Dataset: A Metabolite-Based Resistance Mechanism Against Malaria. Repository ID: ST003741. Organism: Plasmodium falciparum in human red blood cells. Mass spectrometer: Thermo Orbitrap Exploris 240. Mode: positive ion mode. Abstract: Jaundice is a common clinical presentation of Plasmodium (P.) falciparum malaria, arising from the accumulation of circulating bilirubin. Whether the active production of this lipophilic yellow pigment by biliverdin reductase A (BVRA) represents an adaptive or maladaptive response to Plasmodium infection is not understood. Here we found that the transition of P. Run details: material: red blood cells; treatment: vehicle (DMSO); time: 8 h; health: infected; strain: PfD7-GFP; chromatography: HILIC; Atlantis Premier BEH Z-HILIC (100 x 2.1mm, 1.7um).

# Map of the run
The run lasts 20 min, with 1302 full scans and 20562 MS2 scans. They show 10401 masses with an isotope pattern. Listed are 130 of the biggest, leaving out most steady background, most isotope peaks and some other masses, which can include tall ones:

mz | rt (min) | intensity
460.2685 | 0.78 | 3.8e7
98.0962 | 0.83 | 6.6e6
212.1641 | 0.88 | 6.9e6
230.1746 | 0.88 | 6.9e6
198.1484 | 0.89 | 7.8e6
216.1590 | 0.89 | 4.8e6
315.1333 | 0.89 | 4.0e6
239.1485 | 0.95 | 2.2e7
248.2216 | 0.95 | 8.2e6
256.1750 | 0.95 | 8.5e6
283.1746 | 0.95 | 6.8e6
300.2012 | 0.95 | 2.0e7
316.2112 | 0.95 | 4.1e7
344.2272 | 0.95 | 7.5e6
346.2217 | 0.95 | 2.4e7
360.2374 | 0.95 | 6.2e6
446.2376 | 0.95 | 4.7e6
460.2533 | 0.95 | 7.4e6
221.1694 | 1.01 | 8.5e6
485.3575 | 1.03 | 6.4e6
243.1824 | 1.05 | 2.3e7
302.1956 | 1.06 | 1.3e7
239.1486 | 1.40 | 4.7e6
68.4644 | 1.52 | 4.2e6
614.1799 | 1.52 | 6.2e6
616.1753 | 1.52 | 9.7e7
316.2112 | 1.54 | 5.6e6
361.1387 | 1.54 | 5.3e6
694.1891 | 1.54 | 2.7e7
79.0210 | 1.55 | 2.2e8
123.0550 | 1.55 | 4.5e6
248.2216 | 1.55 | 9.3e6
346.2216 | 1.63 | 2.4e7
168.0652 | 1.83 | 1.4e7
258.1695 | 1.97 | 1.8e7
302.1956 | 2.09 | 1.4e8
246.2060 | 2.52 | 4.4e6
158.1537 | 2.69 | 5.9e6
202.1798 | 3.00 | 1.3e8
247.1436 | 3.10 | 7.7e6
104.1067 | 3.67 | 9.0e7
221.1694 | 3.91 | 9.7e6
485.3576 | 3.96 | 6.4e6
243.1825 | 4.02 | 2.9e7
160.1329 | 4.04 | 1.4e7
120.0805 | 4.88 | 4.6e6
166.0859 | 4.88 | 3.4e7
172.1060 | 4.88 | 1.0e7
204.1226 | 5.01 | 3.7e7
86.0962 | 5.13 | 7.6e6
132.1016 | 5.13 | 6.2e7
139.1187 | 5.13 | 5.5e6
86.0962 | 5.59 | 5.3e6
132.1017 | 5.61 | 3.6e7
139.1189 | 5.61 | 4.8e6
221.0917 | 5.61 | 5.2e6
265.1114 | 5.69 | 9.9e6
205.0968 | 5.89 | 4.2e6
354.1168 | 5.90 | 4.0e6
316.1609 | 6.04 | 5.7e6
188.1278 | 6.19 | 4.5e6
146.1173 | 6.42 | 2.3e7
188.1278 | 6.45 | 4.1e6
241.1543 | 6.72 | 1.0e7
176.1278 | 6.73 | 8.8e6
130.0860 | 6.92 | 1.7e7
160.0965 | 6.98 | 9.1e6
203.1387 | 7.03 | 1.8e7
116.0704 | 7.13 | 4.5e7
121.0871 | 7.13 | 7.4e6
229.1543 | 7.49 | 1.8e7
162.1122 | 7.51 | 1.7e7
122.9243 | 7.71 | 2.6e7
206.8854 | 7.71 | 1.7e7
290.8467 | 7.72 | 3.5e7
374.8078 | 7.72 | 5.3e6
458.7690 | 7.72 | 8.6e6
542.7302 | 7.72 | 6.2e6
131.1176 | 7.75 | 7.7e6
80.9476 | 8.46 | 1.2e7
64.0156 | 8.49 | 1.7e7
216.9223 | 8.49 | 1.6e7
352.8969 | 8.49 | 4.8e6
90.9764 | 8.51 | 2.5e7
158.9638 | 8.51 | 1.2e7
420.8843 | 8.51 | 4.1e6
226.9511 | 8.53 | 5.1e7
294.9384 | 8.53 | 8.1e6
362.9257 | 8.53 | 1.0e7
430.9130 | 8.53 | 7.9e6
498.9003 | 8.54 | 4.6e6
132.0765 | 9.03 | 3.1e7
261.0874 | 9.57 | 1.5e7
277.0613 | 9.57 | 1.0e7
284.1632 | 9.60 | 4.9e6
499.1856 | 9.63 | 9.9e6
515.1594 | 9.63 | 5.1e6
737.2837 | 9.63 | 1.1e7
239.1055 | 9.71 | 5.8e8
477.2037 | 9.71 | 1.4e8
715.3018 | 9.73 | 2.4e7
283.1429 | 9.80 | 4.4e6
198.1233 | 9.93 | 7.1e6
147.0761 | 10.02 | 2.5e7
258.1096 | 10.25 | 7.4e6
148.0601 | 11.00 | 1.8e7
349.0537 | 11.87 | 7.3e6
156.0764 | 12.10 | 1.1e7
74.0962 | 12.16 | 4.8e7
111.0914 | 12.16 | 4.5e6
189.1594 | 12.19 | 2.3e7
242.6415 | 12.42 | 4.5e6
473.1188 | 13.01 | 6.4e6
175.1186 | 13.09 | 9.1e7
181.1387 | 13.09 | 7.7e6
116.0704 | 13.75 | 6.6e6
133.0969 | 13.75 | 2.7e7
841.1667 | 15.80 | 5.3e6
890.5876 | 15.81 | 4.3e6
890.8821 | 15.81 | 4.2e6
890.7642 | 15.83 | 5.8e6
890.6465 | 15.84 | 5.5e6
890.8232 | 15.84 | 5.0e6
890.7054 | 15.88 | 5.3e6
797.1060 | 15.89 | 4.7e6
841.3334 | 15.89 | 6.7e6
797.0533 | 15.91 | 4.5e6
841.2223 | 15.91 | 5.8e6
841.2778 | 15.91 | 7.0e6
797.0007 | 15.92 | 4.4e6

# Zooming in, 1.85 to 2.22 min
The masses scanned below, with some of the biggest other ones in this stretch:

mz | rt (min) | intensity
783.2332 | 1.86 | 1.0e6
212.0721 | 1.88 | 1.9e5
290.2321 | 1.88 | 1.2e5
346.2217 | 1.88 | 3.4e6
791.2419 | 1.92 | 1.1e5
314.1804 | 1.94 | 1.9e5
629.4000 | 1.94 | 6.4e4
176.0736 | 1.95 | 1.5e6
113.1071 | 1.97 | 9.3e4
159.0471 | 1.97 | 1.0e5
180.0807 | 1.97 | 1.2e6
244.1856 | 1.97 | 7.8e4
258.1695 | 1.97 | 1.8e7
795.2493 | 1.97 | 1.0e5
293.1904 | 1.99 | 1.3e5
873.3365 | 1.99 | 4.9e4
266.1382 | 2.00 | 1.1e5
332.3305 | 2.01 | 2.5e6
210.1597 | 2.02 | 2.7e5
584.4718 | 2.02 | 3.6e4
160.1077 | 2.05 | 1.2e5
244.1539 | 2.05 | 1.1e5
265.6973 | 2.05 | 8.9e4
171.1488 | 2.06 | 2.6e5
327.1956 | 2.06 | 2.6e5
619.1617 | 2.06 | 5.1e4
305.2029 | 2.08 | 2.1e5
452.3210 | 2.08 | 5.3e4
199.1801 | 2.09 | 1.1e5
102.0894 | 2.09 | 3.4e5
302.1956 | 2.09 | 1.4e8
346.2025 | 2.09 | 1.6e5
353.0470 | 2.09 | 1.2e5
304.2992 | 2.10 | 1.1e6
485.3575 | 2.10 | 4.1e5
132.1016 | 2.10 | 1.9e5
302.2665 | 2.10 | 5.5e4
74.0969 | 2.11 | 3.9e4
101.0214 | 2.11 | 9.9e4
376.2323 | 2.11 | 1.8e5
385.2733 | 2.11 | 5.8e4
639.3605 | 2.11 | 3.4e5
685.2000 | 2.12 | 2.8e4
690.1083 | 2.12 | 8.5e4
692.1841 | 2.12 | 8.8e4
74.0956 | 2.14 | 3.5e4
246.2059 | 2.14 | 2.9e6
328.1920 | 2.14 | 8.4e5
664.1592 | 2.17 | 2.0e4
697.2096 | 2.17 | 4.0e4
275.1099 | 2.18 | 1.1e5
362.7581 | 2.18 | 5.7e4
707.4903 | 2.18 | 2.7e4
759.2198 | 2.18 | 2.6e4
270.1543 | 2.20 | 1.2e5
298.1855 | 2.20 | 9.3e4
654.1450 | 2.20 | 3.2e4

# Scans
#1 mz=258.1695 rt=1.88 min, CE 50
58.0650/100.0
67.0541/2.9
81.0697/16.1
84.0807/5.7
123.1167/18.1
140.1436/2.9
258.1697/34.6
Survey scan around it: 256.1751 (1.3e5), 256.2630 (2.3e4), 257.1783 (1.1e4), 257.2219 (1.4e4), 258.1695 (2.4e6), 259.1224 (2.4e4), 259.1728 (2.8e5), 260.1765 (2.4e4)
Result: Composition C13H24NO4+; not identified further. Confidence 1.00.
Peaks:
58.0650 = C3H8N+
81.0697 = C6H9+ (C7H15NO4 lost)
84.0807 = C5H10N+ (C8H14O4 lost)
123.1167 = C9H15+ (C4H9NO4 lost)
258.1697 = C13H24NO4+ precursor

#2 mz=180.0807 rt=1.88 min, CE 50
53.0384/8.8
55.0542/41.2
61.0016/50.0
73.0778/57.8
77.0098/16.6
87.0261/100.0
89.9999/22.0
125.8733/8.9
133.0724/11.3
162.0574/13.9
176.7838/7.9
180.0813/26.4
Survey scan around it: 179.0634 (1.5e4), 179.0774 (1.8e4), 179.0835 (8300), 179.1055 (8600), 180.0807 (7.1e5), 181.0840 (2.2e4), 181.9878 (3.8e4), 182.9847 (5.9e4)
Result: Ion formula probably C13H10N+. Possibly formed in the source. Some main peaks are unassigned, so the spectrum may be mixed.

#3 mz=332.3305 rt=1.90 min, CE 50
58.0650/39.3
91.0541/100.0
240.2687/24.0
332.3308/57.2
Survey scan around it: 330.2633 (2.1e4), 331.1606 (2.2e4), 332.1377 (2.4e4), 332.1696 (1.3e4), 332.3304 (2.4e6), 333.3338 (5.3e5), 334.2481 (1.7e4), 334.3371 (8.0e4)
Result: [M]+ of C23H42N: Benzyl-dimethyl-tetradecylammonium, CCCCCCCCCCCCCC[N+](C)(C)Cc1ccccc1, or an isomer much like it. Confidence 0.97. Likely class: Benzene and substituted derivatives.
Peaks:
58.0650 = C3H8N+
91.0541 = C7H7+
240.2687 = C16H34N+ (C7H8 lost)
332.3308 = C23H42N+ precursor

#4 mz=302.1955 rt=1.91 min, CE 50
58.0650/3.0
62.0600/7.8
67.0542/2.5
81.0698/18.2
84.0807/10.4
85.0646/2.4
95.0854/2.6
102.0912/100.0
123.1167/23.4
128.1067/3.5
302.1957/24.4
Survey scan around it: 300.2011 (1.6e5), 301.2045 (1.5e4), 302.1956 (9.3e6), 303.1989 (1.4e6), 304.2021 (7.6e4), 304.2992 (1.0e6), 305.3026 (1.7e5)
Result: [M+H]+ of C15H27NO5; best candidate, uncertain: CC1(C)CC(OC(=O)CCC(=O)O)CC(C)(C)N1CCO. Confidence 0.64.
Possible structures for C15H27NO5 [M+H]+ (probability):
CC1(C)CC(OC(=O)CCC(=O)O)CC(C)(C)N1CCO (64%)
CC1(C)CC(O)CC(C)(C)N1CCOC(=O)CCC(=O)O (5%)
CCON1C(C)(C)CC(OC(=O)CCC(=O)O)CC1(C)C (4%)
CC(O)N1C(C)(C)CC(OC(=O)CCC(=O)O)CC1(C)C (3%)
none of these (24%)
Peaks:
62.0600 = C2H8NO+
81.0698 = C6H9+
84.0807 = C5H10N+
102.0912 = C5H12NO+
123.1167 = C9H15+ (C6H13NO5 lost)
302.1957 = C15H28NO5+ precursor

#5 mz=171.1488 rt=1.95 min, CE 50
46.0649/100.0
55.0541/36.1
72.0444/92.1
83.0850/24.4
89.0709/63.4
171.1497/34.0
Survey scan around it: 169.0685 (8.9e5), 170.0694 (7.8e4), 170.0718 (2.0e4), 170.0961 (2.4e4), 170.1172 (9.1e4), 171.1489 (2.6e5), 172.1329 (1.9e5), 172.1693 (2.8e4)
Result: 3-Cyclohexyl-1,1-dimethylurea, CN(C)C(=O)NC1CCCCC1; C9H18N2O, [M+H]+. No standard was run. Confidence 0.92.
Possible structures for C9H18N2O [M+H]+ (probability):
3-Cyclohexyl-1,1-dimethylurea, CN(C)C(=O)NC1CCCCC1 (92%)
none of these (8%)
Peaks:
46.0649 = C2H8N+ (C7H11NO lost)
55.0541 = C4H7+ (C5H12N2O lost)
72.0444 = C3H6NO+ (C6H13N lost)
83.0850 = C6H11+ (C3H8N2O lost)
89.0709 = C3H9N2O+ (C6H10 lost)
171.1497 = C9H19N2O+ precursor

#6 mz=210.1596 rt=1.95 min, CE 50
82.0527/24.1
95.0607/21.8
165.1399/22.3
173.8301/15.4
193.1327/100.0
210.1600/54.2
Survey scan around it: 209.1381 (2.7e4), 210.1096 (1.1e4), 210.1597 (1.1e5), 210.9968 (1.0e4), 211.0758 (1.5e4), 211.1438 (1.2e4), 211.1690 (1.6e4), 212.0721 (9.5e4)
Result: Likely formula C11H19N3O ([M+H]+, ion C11H20N3O+). Confidence 0.98.
Peaks:
95.0607 = C5H7N2+ (C6H13NO lost)
193.1327 = C11H17N2O+ (NH3 lost)
210.1600 = C11H20N3O+ precursor

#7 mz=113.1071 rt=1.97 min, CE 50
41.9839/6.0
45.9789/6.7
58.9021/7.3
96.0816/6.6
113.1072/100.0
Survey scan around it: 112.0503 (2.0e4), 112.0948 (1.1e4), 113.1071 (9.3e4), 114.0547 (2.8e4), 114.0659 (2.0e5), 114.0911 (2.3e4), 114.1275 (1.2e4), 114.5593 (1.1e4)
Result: Likely formula C6H12N2 ([M+H]+, ion C6H13N2+).

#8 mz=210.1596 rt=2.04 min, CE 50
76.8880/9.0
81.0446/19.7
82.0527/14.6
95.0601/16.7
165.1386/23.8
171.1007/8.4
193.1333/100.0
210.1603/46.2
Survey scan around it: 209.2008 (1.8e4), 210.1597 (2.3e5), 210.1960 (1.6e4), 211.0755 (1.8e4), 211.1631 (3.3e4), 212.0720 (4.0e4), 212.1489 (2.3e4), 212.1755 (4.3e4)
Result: Likely formula C11H19N3O ([M+H]+, ion C11H20N3O+). Confidence 0.97.
Peaks:
81.0446 = C4H5N2+ (C7H15NO lost)
95.0601 = C5H7N2+ (C6H13NO lost)
165.1386 = C10H17N2+ (CH3NO lost)
193.1333 = C11H17N2O+ (NH3 lost)
210.1603 = C11H20N3O+ precursor

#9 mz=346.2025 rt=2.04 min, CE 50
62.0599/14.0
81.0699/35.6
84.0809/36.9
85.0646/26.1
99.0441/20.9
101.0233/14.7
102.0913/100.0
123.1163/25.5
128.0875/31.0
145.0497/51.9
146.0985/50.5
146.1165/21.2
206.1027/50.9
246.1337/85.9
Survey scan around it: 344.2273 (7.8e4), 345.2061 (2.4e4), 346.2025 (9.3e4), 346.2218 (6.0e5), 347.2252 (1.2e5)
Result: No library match. No formula scored well. Low-mass fragments fit 145.0497 C6H9O4+, 123.1163 C9H15+, 102.0913 C5H12NO+, 101.0233 C4H5O3+, 99.0441 C5H7O2+, 85.0646 C5H9O+, 84.0809 C5H10N+, 81.0699 C6H9+, 62.0599 C2H8NO+. Commonly read as 84.0809 (lysine or pipecolate immonium), though other structures fit. The spectrum may be mixed.

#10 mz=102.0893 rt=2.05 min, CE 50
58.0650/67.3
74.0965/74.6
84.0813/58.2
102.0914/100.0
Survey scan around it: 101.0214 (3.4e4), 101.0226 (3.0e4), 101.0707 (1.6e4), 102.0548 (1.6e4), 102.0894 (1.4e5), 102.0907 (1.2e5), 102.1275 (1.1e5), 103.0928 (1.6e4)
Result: Composition C5H12NO+; not identified further. Confidence 0.92.
Peaks:
58.0650 = C3H8N+ (C2H4O lost)
74.0965 = C4H12N+ (CO lost)
84.0813 = C5H10N+ (H2O lost)
102.0914 = C5H12NO+ precursor

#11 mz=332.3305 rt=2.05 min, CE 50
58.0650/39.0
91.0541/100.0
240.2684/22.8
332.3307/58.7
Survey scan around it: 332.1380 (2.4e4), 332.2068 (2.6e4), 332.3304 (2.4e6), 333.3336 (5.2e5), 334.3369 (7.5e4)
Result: [M]+ of C23H42N: Benzyl-dimethyl-tetradecylammonium, CCCCCCCCCCCCCC[N+](C)(C)Cc1ccccc1, or an isomer much like it. Confidence 0.97.
Peaks:
58.0650 = C3H8N+
91.0541 = C7H7+
240.2684 = C16H34N+ (C7H8 lost)
332.3307 = C23H42N+ precursor

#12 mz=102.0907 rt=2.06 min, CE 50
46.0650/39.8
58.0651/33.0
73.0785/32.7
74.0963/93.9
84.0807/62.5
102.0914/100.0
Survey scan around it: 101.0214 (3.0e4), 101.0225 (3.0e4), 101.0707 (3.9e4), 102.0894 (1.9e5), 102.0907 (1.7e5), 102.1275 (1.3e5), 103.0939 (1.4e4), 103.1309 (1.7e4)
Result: Ion formula probably C5H12NO+. Confidence 0.83. The spectrum may be mixed.
Peaks:
46.0650 = C2H8N+ (C3H4O lost)
58.0651 = C3H8N+ (C2H4O lost)
74.0963 = C4H12N+ (CO lost)
84.0807 = C5H10N+ (H2O lost)
102.0914 = C5H12NO+ precursor

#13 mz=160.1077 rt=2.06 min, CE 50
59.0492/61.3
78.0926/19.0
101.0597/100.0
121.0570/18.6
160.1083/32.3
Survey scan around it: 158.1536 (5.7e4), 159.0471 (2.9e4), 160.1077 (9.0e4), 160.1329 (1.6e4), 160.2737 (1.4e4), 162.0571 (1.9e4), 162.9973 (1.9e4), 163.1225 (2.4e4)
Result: Likely formula C6H13N3O2 ([M+H]+, ion C6H14N3O2+). Confidence 0.91.
Possible structures for C6H13N3O2 [M+H]+ (probability):
Guanidinobutyric acid methyl ester, COC(=O)CCCNC(=N)N (42%)
delta-guanidinovaleric acid, N=C(N)NCCCCC(=O)O (14%)
3-(diaminomethylideneamino)propyl acetate, CC(=O)OCCCNC(=N)N (in silico) (3%)
none of these (41%)
Peaks:
59.0492 = C3H7O+ (C3H7N3O lost)
101.0597 = C5H9O2+ (CH5N3 lost)
160.1083 = C6H14N3O2+ precursor

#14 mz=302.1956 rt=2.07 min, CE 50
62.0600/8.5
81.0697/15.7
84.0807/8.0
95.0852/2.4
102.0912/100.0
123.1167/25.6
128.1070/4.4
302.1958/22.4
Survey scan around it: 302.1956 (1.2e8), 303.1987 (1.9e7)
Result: Composition C15H28NO5+; not identified further. Confidence 1.00.
Peaks:
62.0600 = C2H8NO+
81.0697 = C6H9+
84.0807 = C5H10N+
102.0912 = C5H12NO+
123.1167 = C9H15+ (C6H13NO5 lost)
128.1070 = C7H14NO+ (C8H14O4 lost)
302.1958 = C15H28NO5+ precursor

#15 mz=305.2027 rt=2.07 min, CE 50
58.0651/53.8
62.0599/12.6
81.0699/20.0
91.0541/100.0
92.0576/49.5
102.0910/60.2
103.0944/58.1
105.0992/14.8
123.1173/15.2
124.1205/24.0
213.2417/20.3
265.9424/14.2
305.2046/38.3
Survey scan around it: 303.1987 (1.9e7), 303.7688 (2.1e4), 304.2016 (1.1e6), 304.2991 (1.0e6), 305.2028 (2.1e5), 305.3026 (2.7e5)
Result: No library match. No formula scored well. Low-mass fragments fit 102.0910 C5H12NO+, 91.0541 C7H7+, 81.0699 C6H9+, 62.0599 C2H8NO+, 58.0651 C3H8N+. Commonly read as 91.0541 (benzyl or tropylium), though other structures fit. The spectrum may be mixed.

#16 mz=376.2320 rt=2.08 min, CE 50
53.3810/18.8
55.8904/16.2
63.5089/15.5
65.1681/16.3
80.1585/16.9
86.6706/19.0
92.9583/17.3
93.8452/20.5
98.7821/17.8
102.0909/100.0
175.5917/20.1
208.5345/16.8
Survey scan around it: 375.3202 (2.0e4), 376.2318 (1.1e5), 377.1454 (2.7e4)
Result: Ion formula probably C18H34NO7+. Some main peaks are unassigned, so the spectrum may be mixed.

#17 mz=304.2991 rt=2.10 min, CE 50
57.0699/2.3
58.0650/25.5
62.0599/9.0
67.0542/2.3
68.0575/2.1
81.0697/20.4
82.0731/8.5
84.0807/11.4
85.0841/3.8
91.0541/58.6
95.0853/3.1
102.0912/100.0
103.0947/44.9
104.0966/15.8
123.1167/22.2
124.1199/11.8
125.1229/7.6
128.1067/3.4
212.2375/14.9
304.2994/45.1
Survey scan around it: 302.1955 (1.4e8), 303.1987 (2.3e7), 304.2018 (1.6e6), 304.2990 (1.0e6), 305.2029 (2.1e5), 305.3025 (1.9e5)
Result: Ion formula probably C21H38N+. The spectrum may be mixed.

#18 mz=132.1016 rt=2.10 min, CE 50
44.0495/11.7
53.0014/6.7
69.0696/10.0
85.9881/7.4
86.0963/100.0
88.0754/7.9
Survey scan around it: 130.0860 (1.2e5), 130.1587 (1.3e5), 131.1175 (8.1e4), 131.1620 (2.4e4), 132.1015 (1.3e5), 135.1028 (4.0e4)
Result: [M+H]+ of C6H13NO2; probably Leucine, CC(C)CC(N)C(=O)O or a near isomer. Confidence 0.81. Likely class: Carboxylic acids and derivatives.
Peaks:
44.0495 = C2H6N+ (C4H8O2 lost)
53.0014 = C3HO+
69.0696 = C5H9+ (CH5NO2 lost)
86.0963 = C5H12N+ (CH2O2 lost)
88.0754 = C4H10NO+ (C2H4O lost)

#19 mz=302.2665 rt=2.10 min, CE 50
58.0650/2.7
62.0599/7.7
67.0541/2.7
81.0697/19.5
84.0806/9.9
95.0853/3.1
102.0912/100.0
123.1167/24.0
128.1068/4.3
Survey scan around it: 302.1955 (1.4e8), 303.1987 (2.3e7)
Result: Ion formula probably C17H36NO3+. Confidence 0.71. The spectrum may be mixed.
Peaks:
62.0599 = C2H8NO+
81.0697 = C6H9+
84.0806 = C5H10N+
102.0912 = C5H12NO+
123.1167 = C9H15+
128.1068 = C7H14NO+ (C10H22O2 lost)

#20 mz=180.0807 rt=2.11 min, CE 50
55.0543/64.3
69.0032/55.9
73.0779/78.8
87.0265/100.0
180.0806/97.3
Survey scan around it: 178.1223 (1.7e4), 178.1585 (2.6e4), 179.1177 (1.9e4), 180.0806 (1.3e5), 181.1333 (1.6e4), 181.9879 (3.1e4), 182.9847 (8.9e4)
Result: Ion formula probably C13H10N+. Possibly formed in the source. Some main peaks are unassigned, so the spectrum may be mixed.

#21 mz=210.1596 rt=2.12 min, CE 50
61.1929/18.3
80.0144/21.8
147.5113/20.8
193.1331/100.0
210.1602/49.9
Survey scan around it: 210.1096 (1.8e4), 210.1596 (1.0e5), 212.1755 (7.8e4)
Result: Likely formula C11H19N3O ([M+H]+, ion C11H20N3O+). This scan alone may not settle the call. Confidence 0.91.
Peaks:
193.1331 = C11H17N2O+ (NH3 lost)
210.1602 = C11H20N3O+ precursor

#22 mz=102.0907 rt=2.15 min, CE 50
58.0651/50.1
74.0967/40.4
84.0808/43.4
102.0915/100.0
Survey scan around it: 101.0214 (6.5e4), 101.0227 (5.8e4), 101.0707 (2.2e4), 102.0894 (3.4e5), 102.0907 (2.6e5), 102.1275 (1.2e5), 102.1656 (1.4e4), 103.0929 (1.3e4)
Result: Ion formula probably C5H12NO+. Confidence 0.83. The spectrum may be mixed.
Peaks:
58.0651 = C3H8N+ (C2H4O lost)
74.0967 = C4H12N+ (CO lost)
84.0808 = C5H10N+ (H2O lost)
102.0915 = C5H12NO+ precursor

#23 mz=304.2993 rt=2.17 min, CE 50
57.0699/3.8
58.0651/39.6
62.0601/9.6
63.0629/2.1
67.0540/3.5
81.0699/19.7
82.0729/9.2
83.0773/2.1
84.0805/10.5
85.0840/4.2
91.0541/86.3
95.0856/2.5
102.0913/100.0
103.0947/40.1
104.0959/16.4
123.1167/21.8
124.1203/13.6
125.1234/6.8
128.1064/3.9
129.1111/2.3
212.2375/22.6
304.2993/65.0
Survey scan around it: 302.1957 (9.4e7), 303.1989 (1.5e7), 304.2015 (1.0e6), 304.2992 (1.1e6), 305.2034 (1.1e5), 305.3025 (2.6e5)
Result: Ion formula probably C21H38N+. Confidence 0.78.
Peaks:
58.0651 = C3H8N+
81.0699 = C6H9+
84.0805 = C5H10N+
91.0541 = C7H7+
123.1167 = C9H15+ (C12H23N lost)
212.2375 = C14H30N+ (C7H8 lost)
304.2993 = C21H38N+ precursor

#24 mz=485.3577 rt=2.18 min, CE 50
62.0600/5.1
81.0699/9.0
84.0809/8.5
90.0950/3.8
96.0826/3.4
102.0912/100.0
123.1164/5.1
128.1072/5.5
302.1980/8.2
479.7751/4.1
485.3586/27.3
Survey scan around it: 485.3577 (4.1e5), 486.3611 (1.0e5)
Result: Likely CC1(C)CC(OC(=O)CCC(=O)OC2CC(C)(C)N(CCO)C(C)(C)C2)CC(C)(C)N1CCO (C26H48N2O6, [M+H]+). Confidence 0.71. Likely class: Piperidines.
Possible structures for C26H48N2O6 [M+H]+ (probability):
CC1(C)CC(OC(=O)CCC(=O)OC2CC(C)(C)N(CCO)C(C)(C)C2)CC(C)(C)N1CCO (71%)
CCON1C(C)(C)CC(OC(=O)CCC(=O)OC2CC(C)(C)N(OCC)C(C)(C)C2)CC1(C)C (4%)
none of these (25%)
Peaks:
62.0600 = C2H8NO+
81.0699 = C6H9+
84.0809 = C5H10N+ tetrahydropyridinium (piperidine type)
102.0912 = C5H12NO+
123.1164 = C9H15+
128.1072 = C7H14NO+
485.3586 = C26H49N2O6+ precursor

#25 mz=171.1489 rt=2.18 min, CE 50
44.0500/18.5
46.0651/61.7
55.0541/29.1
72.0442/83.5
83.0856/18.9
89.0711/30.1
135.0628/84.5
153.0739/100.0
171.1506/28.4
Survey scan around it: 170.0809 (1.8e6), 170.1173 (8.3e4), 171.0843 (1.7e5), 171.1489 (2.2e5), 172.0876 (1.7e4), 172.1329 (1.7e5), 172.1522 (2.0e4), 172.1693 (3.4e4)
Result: Composition C9H19N2O+; not identified further. Confidence 0.98.
Peaks:
44.0500 = C2H6N+ (C7H13NO lost)
46.0651 = C2H8N+ (C7H11NO lost)
55.0541 = C4H7+ (C5H12N2O lost)
72.0442 = C3H6NO+ (C6H13N lost)
83.0856 = C6H11+ (C3H8N2O lost)
89.0711 = C3H9N2O+ (C6H10 lost)
171.1506 = C9H19N2O+ precursor

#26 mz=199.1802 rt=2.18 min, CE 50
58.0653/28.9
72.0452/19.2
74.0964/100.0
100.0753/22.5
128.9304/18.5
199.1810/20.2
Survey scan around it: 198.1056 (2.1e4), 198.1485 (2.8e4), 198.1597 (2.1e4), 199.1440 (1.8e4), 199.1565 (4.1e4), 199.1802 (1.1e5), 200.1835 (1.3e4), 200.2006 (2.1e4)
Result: Likely formula C11H22N2O ([M+H]+, ion C11H23N2O+). Confidence 0.80. Likely class: Organic carbonic acids and derivatives.
Possible structures for C11H22N2O [M+H]+ (probability):
3-(1-cyclobutylethyl)-1,1-diethylurea, CCN(CC)C(=O)NC(C)C1CCC1 (14%)
none of these (86%)
Peaks:
58.0653 = C3H8N+ (C8H15NO lost)
72.0452 = C3H6NO+ (C8H17N lost)
74.0964 = C4H12N+ (C7H11NO lost)
100.0753 = C5H10NO+ (C6H13N lost)
199.1810 = C11H23N2O+ precursor

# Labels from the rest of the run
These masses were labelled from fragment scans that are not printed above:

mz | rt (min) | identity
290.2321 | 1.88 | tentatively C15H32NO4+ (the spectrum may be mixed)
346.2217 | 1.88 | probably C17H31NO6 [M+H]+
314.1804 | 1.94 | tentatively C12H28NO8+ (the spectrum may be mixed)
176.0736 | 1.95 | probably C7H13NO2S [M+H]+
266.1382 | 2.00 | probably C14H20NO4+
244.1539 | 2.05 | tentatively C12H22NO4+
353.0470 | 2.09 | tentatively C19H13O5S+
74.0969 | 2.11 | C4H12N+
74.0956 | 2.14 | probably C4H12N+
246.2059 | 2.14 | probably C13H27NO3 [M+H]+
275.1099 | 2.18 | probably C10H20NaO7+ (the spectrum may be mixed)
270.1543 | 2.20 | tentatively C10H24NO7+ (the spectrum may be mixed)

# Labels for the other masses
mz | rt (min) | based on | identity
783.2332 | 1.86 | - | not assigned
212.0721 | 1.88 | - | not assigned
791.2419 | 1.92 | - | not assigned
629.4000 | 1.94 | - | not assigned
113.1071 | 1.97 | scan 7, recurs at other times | probably C6H12N2 [M+H]+ (perhaps background, or a peak's tail)
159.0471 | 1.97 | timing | probably [M+H-NH3]+ of the molecule that gives 176.0736 (C7H13NO2S)
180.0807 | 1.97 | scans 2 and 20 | tentatively C13H10N+ (the spectrum may be mixed)
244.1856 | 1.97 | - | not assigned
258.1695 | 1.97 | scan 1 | C13H24NO4+
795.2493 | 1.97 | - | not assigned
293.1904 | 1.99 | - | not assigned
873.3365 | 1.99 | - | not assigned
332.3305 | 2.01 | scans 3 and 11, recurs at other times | Benzyl-dimethyl-tetradecylammonium or an isomer, C23H42N [M]+, usually a lab contaminant (perhaps background, or a peak's tail)
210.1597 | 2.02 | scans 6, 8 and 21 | probably C11H19N3O [M+H]+
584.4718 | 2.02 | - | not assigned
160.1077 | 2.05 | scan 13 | probably C6H13N3O2 [M+H]+
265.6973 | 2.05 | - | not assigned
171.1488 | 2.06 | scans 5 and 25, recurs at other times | 3-Cyclohexyl-1,1-dimethylurea, C9H18N2O [M+H]+ (perhaps background, or a peak's tail)
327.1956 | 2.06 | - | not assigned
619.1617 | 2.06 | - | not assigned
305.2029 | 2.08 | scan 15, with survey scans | probably an isotope peak of 302.1956
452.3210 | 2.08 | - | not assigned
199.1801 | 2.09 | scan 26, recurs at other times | probably C11H22N2O [M+H]+ (perhaps background, or a peak's tail)
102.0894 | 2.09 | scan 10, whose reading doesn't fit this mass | not assigned
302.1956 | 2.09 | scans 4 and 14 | tentatively CC1(C)CC(OC(=O)CCC(=O)O)CC(C)(C)N1CCO, C15H27NO5 [M+H]+, usually a lab contaminant
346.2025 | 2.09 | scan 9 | not assigned
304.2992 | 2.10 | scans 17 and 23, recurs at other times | tentatively C21H38N+ (the spectrum may be mixed) (perhaps background, or a peak's tail)
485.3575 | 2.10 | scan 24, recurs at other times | likely CC1(C)CC(OC(=O)CCC(=O)OC2CC(C)(C)N(CCO)C(C)(C)C2)CC(C)(C)N1CCO, C26H48N2O6 [M+H]+, usually a lab contaminant (perhaps background, or a peak's tail)
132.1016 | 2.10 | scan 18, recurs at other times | likely Leucine or an isomer, C6H13NO2 [M+H]+ (perhaps background, or a peak's tail)
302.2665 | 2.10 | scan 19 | tentatively C17H36NO3+ (the spectrum may be mixed)
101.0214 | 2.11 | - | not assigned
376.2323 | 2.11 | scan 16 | tentatively C18H34NO7+ (the spectrum may be mixed)
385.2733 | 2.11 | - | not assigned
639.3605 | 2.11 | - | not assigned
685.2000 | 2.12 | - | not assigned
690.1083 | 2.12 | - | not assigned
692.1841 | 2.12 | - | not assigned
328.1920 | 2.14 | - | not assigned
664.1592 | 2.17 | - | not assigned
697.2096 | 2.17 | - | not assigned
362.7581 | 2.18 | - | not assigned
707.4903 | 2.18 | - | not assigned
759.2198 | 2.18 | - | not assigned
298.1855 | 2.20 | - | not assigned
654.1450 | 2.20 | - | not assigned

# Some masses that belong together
- At 1.95 min, 2 masses probably come from one molecule, C7H13NO2S: 176.0736 [M+H]+ and 159.0471 [M+H-NH3]+.